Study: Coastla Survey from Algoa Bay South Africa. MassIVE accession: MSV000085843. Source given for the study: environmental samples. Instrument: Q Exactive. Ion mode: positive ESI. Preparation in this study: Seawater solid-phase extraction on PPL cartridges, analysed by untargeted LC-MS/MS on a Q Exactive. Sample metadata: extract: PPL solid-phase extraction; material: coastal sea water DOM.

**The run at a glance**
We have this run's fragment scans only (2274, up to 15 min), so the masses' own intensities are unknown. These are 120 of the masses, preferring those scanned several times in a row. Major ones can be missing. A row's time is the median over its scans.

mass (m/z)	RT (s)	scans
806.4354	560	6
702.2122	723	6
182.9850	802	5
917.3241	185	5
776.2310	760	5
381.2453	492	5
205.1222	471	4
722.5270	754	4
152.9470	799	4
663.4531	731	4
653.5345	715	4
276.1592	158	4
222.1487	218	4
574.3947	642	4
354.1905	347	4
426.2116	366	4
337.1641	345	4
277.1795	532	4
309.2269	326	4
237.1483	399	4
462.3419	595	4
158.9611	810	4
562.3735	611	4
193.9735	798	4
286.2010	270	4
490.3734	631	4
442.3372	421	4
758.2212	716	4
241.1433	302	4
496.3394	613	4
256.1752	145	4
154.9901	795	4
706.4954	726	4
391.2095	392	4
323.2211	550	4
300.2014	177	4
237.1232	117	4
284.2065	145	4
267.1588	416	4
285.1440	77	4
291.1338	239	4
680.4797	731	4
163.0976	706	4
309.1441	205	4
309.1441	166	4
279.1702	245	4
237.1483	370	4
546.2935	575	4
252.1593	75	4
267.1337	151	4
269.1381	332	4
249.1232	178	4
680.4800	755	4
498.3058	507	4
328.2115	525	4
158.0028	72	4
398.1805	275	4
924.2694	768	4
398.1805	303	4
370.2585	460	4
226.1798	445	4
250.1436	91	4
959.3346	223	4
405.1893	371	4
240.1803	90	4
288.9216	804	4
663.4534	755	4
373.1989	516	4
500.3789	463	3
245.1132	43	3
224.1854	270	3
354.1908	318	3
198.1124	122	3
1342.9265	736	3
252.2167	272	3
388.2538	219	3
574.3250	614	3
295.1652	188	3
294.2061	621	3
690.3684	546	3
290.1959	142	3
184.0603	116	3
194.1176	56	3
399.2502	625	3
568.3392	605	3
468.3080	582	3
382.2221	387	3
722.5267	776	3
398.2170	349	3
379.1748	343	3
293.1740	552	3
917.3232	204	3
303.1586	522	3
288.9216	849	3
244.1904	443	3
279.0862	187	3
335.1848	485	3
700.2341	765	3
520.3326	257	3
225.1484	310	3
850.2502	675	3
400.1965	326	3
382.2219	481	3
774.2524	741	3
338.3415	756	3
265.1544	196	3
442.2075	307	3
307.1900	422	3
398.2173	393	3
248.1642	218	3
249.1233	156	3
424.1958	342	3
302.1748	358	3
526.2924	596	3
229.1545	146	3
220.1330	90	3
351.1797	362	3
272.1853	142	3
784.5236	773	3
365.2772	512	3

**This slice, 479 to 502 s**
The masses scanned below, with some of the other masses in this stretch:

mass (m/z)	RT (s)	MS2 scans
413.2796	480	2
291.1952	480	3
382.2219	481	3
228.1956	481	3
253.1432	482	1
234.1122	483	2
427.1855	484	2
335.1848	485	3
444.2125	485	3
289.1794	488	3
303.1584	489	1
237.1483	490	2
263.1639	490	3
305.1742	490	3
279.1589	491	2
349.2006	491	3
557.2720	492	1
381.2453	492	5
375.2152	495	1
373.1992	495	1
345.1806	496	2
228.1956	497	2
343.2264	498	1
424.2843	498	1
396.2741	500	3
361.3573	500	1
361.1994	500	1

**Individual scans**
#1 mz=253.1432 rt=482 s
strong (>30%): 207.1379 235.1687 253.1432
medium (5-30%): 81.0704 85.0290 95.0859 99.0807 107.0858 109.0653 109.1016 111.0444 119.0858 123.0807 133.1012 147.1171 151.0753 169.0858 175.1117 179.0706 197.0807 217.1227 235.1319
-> Likely formula C14H20O4 ([M+H]+, ion C14H21O4+).
Annotated peaks:
- 253.1432: C14H21O4+ (precursor)
- 217.1227: C14H17O2+
- 207.1379: C13H19O2+
- 197.0807: C10H13O4+
- 179.0706: C10H11O3+
- 175.1117: C12H15O+
- 169.0858: C9H13O3+
- 151.0753: C9H11O2+
- 147.1171: C11H15+
- 123.0807: C8H11O+
- 119.0858: C9H11+
- 111.0444: C6H7O2+
- 109.1016: C8H13+
- 109.0653: C7H9O+
- 107.0858: C8H11+
- 99.0807: C6H11O+
- 95.0859: C7H11+
- 85.0290: C4H5O2+
- 81.0704: C6H9+

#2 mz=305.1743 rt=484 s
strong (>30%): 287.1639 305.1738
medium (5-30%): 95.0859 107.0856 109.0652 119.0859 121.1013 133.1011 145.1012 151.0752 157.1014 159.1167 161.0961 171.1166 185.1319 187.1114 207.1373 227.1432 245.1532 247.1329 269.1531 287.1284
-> Ion formula C18H25O4+; adduct and structure open.
Annotated peaks:
- 305.1738: C18H25O4+ (precursor)
- 287.1639: C18H23O3+
- 247.1329: C15H19O3+
- 227.1432: C16H19O+
- 187.1114: C13H15O+
- 185.1319: C14H17+
- 171.1166: C13H15+
- 161.0961: C11H13O+
- 159.1167: C12H15+
- 157.1014: C12H13+
- 151.0752: C9H11O2+
- 145.1012: C11H13+
- 121.1013: C9H13+
- 119.0859: C9H11+
- 109.0652: C7H9O+
- 107.0856: C8H11+
- 95.0859: C7H11+

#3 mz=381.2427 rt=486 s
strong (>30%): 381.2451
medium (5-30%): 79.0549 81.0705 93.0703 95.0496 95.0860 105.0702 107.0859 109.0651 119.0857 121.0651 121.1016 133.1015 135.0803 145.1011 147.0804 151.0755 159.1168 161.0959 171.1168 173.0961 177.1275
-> Level 3: related to the [M+H]+ ion of Gestodene, C#CC1(O)C=CC2C3CCC4=CC(=O)CCC4C3CCC21CC, with +C4H6O (+70.0419 Da). Likely C25H32O3, observed as [M+H]+. The link is tentative.
Annotated peaks:
- 381.2451: C25H33O3+ (precursor)
- 177.1275: C12H17O+
- 173.0961: C12H13O+
- 171.1168: C13H15+
- 161.0959: C11H13O+
- 159.1168: C12H15+
- 151.0755: C9H11O2+
- 147.0804: C10H11O+
- 145.1011: C11H13+
- 135.0803: C9H11O+
- 121.1016: C9H13+
- 121.0651: C8H9O+
- 119.0857: C9H11+
- 109.0651: C7H9O+
- 107.0859: C8H11+
- 105.0702: C8H9+
- 95.0860: C7H11+
- 93.0703: C7H9+
- 81.0705: C6H9+
- 79.0549: C6H7+

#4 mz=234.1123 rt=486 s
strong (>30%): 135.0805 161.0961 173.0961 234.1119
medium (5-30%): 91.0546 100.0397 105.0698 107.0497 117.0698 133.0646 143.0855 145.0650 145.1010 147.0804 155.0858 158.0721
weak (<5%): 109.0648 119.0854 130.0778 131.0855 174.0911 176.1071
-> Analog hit: Metaxalone | Cc1cc(C)cc(OCC2CNC(=O)O2)c1 | [M+H]+ | delta +12.0000 | +C. So [M+H]+ of C13H15NO3. The formula is firmer than the structure.
Annotated peaks:
- 234.1119: C13H16NO3+ (precursor)
- 173.0961: C12H13O+
- 161.0961: C11H13O+
- 155.0858: C12H11+
- 147.0804: C10H11O+
- 145.1010: C11H13+
- 145.0650: C10H9O+
- 143.0855: C11H11+
- 135.0805: C9H11O+
- 131.0855: C10H11+
- 119.0854: C9H11+
- 117.0698: C9H9+
- 107.0497: C7H7O+
- 105.0698: C8H9+
- 100.0397: C4H6NO2+
- 91.0546: C7H7+

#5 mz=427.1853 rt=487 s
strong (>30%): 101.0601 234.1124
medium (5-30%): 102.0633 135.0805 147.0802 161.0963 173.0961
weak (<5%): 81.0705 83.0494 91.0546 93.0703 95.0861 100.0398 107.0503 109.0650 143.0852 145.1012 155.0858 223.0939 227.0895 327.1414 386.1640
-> [M+H]+ of C23H26N2O6; best candidate, uncertain: CC(C)(c1ccc(OCC2CNC(=O)O2)cc1)c1ccc(OCC2CNC(=O)O2)cc1.
Annotated peaks:
- 234.1124: C13H16NO3+
- 173.0961: C12H13O+
- 161.0963: C11H13O+
- 147.0802: C10H11O+
- 145.1012: C11H13+
- 135.0805: C9H11O+
- 101.0601: C5H9O2+
- 100.0398: C4H6NO2+
Chance of each structure for C23H26N2O6 [M+H]+:
- CC(C)(c1ccc(OCC2CNC(=O)O2)cc1)c1ccc(OCC2CNC(=O)O2)cc1: 0.50
- CC(C)(c1ccc(OCC2COC(=N)O2)cc1)c1ccc(OCC2COC(=N)O2)cc1 (in silico): 0.03
- none of these: 0.47

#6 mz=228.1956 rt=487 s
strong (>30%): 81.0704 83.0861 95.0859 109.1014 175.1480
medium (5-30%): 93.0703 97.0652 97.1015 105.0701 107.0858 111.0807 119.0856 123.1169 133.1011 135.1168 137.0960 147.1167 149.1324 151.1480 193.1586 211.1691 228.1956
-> Ion formula C13H26NO2+; adduct and structure open.
Annotated peaks:
- 228.1956: C13H26NO2+ (precursor)
- 211.1691: C13H23O2+
- 193.1586: C13H21O+
- 175.1480: C13H19+
- 151.1480: C11H19+
- 149.1324: C11H17+
- 147.1167: C11H15+
- 135.1168: C10H15+
- 123.1169: C9H15+
- 119.0856: C9H11+
- 111.0807: C7H11O+
- 109.1014: C8H13+
- 107.0858: C8H11+
- 105.0701: C8H9+
- 97.1015: C7H13+
- 97.0652: C6H9O+
- 95.0859: C7H11+
- 93.0703: C7H9+
- 83.0861: C6H11+
- 81.0704: C6H9+

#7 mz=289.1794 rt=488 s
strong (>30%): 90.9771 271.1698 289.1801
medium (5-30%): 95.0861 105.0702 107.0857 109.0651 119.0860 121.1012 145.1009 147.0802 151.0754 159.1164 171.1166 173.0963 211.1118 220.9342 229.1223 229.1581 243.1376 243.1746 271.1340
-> Ion formula C18H25O3+; adduct and structure open.
Annotated peaks:
- 289.1801: C18H25O3+ (precursor)
- 271.1698: C18H23O2+
- 243.1746: C17H23O+
- 243.1376: C16H19O2+
- 229.1223: C15H17O2+
- 211.1118: C15H15O+
- 173.0963: C12H13O+
- 171.1166: C13H15+
- 159.1164: C12H15+
- 151.0754: C9H11O2+
- 147.0802: C10H11O+
- 145.1009: C11H13+
- 121.1012: C9H13+
- 119.0860: C9H11+
- 109.0651: C7H9O+
- 107.0857: C8H11+
- 105.0702: C8H9+
- 95.0861: C7H11+

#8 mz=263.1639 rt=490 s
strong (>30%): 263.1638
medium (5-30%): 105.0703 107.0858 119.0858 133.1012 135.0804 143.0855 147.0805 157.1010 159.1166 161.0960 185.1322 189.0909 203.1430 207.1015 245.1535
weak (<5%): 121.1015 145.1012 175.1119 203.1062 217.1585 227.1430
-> Ion formula C16H23O3+; adduct and structure open.
Annotated peaks:
- 263.1638: C16H23O3+ (precursor)
- 245.1535: C16H21O2+
- 227.1430: C16H19O+
- 217.1585: C15H21O+
- 207.1015: C12H15O3+
- 203.1430: C14H19O+
- 203.1062: C13H15O2+
- 189.0909: C12H13O2+
- 185.1322: C14H17+
- 175.1119: C12H15O+
- 161.0960: C11H13O+
- 159.1166: C12H15+
- 157.1010: C12H13+
- 147.0805: C10H11O+
- 145.1012: C11H13+
- 143.0855: C11H11+
- 135.0804: C9H11O+
- 121.1015: C9H13+
- 119.0858: C9H11+
- 107.0858: C8H11+
- 105.0703: C8H9+

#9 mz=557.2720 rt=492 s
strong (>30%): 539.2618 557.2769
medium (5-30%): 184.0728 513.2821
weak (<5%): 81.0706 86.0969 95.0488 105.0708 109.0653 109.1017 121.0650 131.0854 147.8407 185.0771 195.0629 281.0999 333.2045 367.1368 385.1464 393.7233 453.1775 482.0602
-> Fragments with one fitting formula: 121.0650 C8H9O+, 109.0653 C7H9O+.

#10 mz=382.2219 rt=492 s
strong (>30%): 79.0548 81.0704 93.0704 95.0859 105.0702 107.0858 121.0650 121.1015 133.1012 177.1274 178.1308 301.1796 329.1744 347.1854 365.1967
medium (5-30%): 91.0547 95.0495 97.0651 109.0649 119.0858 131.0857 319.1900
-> Likely formula C20H28O6 ([M+NH4]+, ion C20H32NO6+).
Annotated peaks:
- 365.1967: C20H29O6+
- 347.1854: C20H27O5+
- 329.1744: C20H25O4+
- 301.1796: C19H25O3+
- 177.1274: C12H17O+
- 131.0857: C10H11+
- 121.1015: C9H13+
- 121.0650: C8H9O+
- 119.0858: C9H11+
- 109.0649: C7H9O+
- 107.0858: C8H11+
- 105.0702: C8H9+
- 97.0651: C6H9O+
- 95.0859: C7H11+
- 95.0495: C6H7O+
- 93.0704: C7H9+
- 91.0547: C7H7+
- 81.0704: C6H9+
- 79.0548: C6H7+

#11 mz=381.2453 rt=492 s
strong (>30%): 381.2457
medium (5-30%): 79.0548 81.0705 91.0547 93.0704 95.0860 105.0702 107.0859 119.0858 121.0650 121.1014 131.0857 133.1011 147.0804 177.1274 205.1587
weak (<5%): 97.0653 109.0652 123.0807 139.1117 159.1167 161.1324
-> The ion is best explained as C22H37O3S+.
Annotated peaks:
- 381.2457: C22H37O3S+ (precursor)
- 205.1587: C14H21O+
- 177.1274: C12H17O+
- 161.1324: C12H17+
- 159.1167: C12H15+
- 147.0804: C10H11O+
- 139.1117: C9H15O+
- 131.0857: C10H11+
- 123.0807: C8H11O+
- 121.1014: C9H13+
- 121.0650: C8H9O+
- 119.0858: C9H11+
- 109.0652: C7H9O+
- 107.0859: C8H11+
- 105.0702: C8H9+
- 97.0653: C6H9O+
- 95.0860: C7H11+
- 93.0704: C7H9+
- 91.0547: C7H7+
- 81.0705: C6H9+
- 79.0548: C6H7+

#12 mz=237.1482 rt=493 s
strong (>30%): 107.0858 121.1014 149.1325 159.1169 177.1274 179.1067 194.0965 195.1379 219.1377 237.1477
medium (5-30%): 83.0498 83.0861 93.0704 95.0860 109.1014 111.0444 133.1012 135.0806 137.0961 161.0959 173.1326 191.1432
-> Likely formula C14H20O3 ([M+H]+, ion C14H21O3+).
Annotated peaks:
- 237.1477: C14H21O3+ (precursor)
- 219.1377: C14H19O2+
- 195.1379: C12H19O2+
- 191.1432: C13H19O+
- 179.1067: C11H15O2+
- 177.1274: C12H17O+
- 173.1326: C13H17+
- 161.0959: C11H13O+
- 159.1169: C12H15+
- 149.1325: C11H17+
- 137.0961: C9H13O+
- 135.0806: C9H11O+
- 121.1014: C9H13+
- 111.0444: C6H7O2+
- 109.1014: C8H13+
- 107.0858: C8H11+
- 95.0860: C7H11+
- 93.0704: C7H9+
- 83.0861: C6H11+
- 83.0498: C5H7O+

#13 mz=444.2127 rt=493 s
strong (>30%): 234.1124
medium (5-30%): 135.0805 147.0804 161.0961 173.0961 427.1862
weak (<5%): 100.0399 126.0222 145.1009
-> Comes out with scan 5, and the two masses fit one molecule, C23H26N2O6, as [M+H]+ there and [M+NH4]+ here. That would make the ion C23H30N3O6+.
Annotated peaks:
- 427.1862: C23H27N2O6+
- 234.1124: C13H16NO3+
- 173.0961: C12H13O+
- 161.0961: C11H13O+
- 147.0804: C10H11O+
- 135.0805: C9H11O+

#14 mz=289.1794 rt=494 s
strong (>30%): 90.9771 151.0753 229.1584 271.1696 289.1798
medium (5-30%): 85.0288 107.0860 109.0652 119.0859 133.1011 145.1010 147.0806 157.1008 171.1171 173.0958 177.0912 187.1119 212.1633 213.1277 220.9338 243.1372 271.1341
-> Ion formula C18H25O3+; adduct and structure open.
Annotated peaks:
- 289.1798: C18H25O3+ (precursor)
- 271.1696: C18H23O2+
- 229.1584: C16H21O+
- 213.1277: C15H17O+
- 187.1119: C13H15O+
- 177.0912: C11H13O2+
- 173.0958: C12H13O+
- 171.1171: C13H15+
- 157.1008: C12H13+
- 151.0753: C9H11O2+
- 147.0806: C10H11O+
- 145.1010: C11H13+
- 119.0859: C9H11+
- 109.0652: C7H9O+
- 107.0860: C8H11+
- 85.0288: C4H5O2+

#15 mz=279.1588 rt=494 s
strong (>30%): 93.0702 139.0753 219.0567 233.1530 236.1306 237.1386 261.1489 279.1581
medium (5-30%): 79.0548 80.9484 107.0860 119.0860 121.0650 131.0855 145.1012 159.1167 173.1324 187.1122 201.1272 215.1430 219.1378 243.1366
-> Ion formula C16H23O4+; adduct and structure open.
Annotated peaks:
- 279.1581: C16H23O4+ (precursor)
- 261.1489: C16H21O3+
- 219.1378: C14H19O2+
- 215.1430: C15H19O+
- 201.1272: C14H17O+
- 187.1122: C13H15O+
- 173.1324: C13H17+
- 159.1167: C12H15+
- 145.1012: C11H13+
- 139.0753: C8H11O2+
- 131.0855: C10H11+
- 121.0650: C8H9O+
- 119.0860: C9H11+
- 107.0860: C8H11+
- 93.0702: C7H9+
- 79.0548: C6H7+

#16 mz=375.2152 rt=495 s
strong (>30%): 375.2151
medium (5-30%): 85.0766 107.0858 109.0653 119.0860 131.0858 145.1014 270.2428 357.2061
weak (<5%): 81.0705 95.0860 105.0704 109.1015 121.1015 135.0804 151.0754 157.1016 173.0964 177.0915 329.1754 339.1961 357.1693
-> Ion formula probably C20H32NaO5+.
Annotated peaks:
- 375.2151: C20H32NaO5+ (precursor)
- 177.0915: C11H13O2+
- 173.0964: C12H13O+
- 157.1016: C12H13+
- 151.0754: C9H11O2+
- 145.1014: C11H13+
- 135.0804: C9H11O+
- 131.0858: C10H11+
- 121.1015: C9H13+
- 119.0860: C9H11+
- 109.1015: C8H13+
- 109.0653: C7H9O+
- 107.0858: C8H11+
- 105.0704: C8H9+
- 95.0860: C7H11+
- 81.0705: C6H9+

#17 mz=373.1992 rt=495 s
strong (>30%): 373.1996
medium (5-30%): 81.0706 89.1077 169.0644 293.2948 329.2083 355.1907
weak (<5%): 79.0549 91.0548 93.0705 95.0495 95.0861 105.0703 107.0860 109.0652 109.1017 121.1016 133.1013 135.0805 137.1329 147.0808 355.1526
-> Neutral losses: H2O to 355.1907. Fragments with one fitting formula: 137.1329 C10H17+, 135.0805 C9H11O+, 121.1016 C9H13+, 109.1017 C8H13+, 109.0652 C7H9O+, 107.0860 C8H11+, 105.0703 C8H9+, 95.0861 C7H11+, 95.0495 C6H7O+, 93.0705 C7H9+, 91.0548 C7H7+, 89.1077 C4H13N2+, 81.0706 C6H9+, 79.0549 C6H7+.

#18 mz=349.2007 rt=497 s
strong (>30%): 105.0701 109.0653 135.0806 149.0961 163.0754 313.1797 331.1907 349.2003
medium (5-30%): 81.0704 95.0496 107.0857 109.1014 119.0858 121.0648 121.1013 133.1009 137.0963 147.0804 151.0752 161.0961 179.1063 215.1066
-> Ion formula C20H29O5+; adduct and structure open.
Annotated peaks:
- 349.2003: C20H29O5+ (precursor)
- 331.1907: C20H27O4+
- 313.1797: C20H25O3+
- 215.1066: C14H15O2+
- 179.1063: C11H15O2+
- 163.0754: C10H11O2+
- 161.0961: C11H13O+
- 151.0752: C9H11O2+
- 149.0961: C10H13O+
- 147.0804: C10H11O+
- 137.0963: C9H13O+
- 135.0806: C9H11O+
- 121.1013: C9H13+
- 121.0648: C8H9O+
- 119.0858: C9H11+
- 109.1014: C8H13+
- 109.0653: C7H9O+
- 107.0857: C8H11+
- 105.0701: C8H9+
- 95.0496: C6H7O+
- 81.0704: C6H9+

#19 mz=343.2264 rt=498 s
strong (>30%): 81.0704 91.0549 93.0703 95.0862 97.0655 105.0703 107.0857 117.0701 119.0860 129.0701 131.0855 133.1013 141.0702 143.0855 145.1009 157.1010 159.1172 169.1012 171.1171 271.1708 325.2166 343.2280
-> Ion formula C22H31O3+; adduct and structure open.
Annotated peaks:
- 343.2280: C22H31O3+ (precursor)
- 325.2166: C22H29O2+
- 271.1708: C18H23O2+
- 171.1171: C13H15+
- 169.1012: C13H13+
- 159.1172: C12H15+
- 157.1010: C12H13+
- 145.1009: C11H13+
- 143.0855: C11H11+
- 141.0702: C11H9+
- 131.0855: C10H11+
- 129.0701: C10H9+
- 119.0860: C9H11+
- 117.0701: C9H9+
- 107.0857: C8H11+
- 105.0703: C8H9+
- 97.0655: C6H9O+
- 95.0862: C7H11+
- 93.0703: C7H9+
- 91.0549: C7H7+
- 81.0704: C6H9+

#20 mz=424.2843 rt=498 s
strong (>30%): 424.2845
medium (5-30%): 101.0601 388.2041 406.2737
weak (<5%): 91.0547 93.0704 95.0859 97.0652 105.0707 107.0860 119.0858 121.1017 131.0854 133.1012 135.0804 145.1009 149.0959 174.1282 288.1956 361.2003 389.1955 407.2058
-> Ion formula probably C27H38NO3+.
Annotated peaks:
- 424.2845: C27H38NO3+ (precursor)
- 288.1956: C18H26NO2+
- 174.1282: C12H16N+
- 149.0959: C10H13O+
- 145.1009: C11H13+
- 135.0804: C9H11O+
- 131.0854: C10H11+
- 121.1017: C9H13+
- 119.0858: C9H11+
- 107.0860: C8H11+
- 105.0707: C8H9+
- 101.0601: C5H9O2+
- 97.0652: C6H9O+
- 95.0859: C7H11+
- 93.0704: C7H9+
- 91.0547: C7H7+
Chance of each structure for C27H37NO3 [M+H]+:
- CC1c2ccc3c(c2C2(O)CC4CCC1N2C4)CC1C3CC(O)C2CC(O)CCC21C: 0.10
- none of these: 0.90

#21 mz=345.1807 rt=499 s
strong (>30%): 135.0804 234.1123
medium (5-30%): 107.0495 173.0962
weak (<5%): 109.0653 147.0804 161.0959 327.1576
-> Ion formula C19H25N2O4+; adduct and structure open.
Annotated peaks:
- 234.1123: C13H16NO3+
- 173.0962: C12H13O+
- 135.0804: C9H11O+
- 107.0495: C7H7O+

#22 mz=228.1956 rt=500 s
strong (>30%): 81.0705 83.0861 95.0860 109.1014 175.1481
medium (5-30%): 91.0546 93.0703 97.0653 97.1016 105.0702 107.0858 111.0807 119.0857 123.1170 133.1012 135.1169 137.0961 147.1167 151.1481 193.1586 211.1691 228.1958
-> Ion formula C13H26NO2+; adduct and structure open.
Annotated peaks:
- 228.1958: C13H26NO2+ (precursor)
- 211.1691: C13H23O2+
- 193.1586: C13H21O+
- 175.1481: C13H19+
- 151.1481: C11H19+
- 147.1167: C11H15+
- 135.1169: C10H15+
- 123.1170: C9H15+
- 119.0857: C9H11+
- 111.0807: C7H11O+
- 109.1014: C8H13+
- 107.0858: C8H11+
- 105.0702: C8H9+
- 97.1016: C7H13+
- 97.0653: C6H9O+
- 95.0860: C7H11+
- 93.0703: C7H9+
- 91.0546: C7H7+
- 83.0861: C6H11+
- 81.0705: C6H9+

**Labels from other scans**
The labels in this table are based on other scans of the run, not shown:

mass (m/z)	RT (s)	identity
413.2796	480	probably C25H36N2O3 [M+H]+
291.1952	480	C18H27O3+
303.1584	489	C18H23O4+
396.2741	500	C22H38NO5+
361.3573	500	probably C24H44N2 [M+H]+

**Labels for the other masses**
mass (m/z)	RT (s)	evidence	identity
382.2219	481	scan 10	probably C20H28O6 [M+NH4]+
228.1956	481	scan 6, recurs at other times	C13H26NO2+ (perhaps background, or a peak's tail)
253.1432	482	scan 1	probably C14H20O4 [M+H]+
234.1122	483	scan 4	probably C13H15NO3 [M+H]+
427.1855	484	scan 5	tentatively CC(C)(c1ccc(OCC2CNC(=O)O2)cc1)c1ccc(OCC2CNC(=O)O2)cc1, C23H26N2O6 [M+H]+, usually a lab contaminant
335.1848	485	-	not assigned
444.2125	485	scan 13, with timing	probably [M+NH4]+ of the molecule that gives 427.1855 (C23H26N2O6), usually a lab contaminant
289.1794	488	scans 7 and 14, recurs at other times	C18H25O3+ (perhaps background, or a peak's tail)
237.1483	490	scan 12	probably C14H20O3 [M+H]+
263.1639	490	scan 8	C16H23O3+
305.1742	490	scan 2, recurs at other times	C18H25O4+ (perhaps background, or a peak's tail)
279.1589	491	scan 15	C16H23O4+
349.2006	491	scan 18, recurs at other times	C20H29O5+ (perhaps background, or a peak's tail)
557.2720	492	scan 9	not assigned
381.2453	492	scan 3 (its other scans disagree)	probably C25H32O3 [M+H]+
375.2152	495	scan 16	tentatively C20H32NaO5+
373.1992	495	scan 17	not assigned
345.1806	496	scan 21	C19H25N2O4+
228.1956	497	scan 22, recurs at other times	C13H26NO2+ (perhaps background, or a peak's tail)
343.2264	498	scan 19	C22H31O3+
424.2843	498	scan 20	tentatively C27H38NO3+
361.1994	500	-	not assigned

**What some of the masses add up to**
- At 484 s, 2 masses probably come from one molecule, tentatively CC(C)(c1ccc(OCC2CNC(=O)O2)cc1)c1ccc(OCC2CNC(=O)O2)cc1 (C23H26N2O6), usually a lab contaminant: 427.1855 [M+H]+ and 444.2125 [M+NH4]+.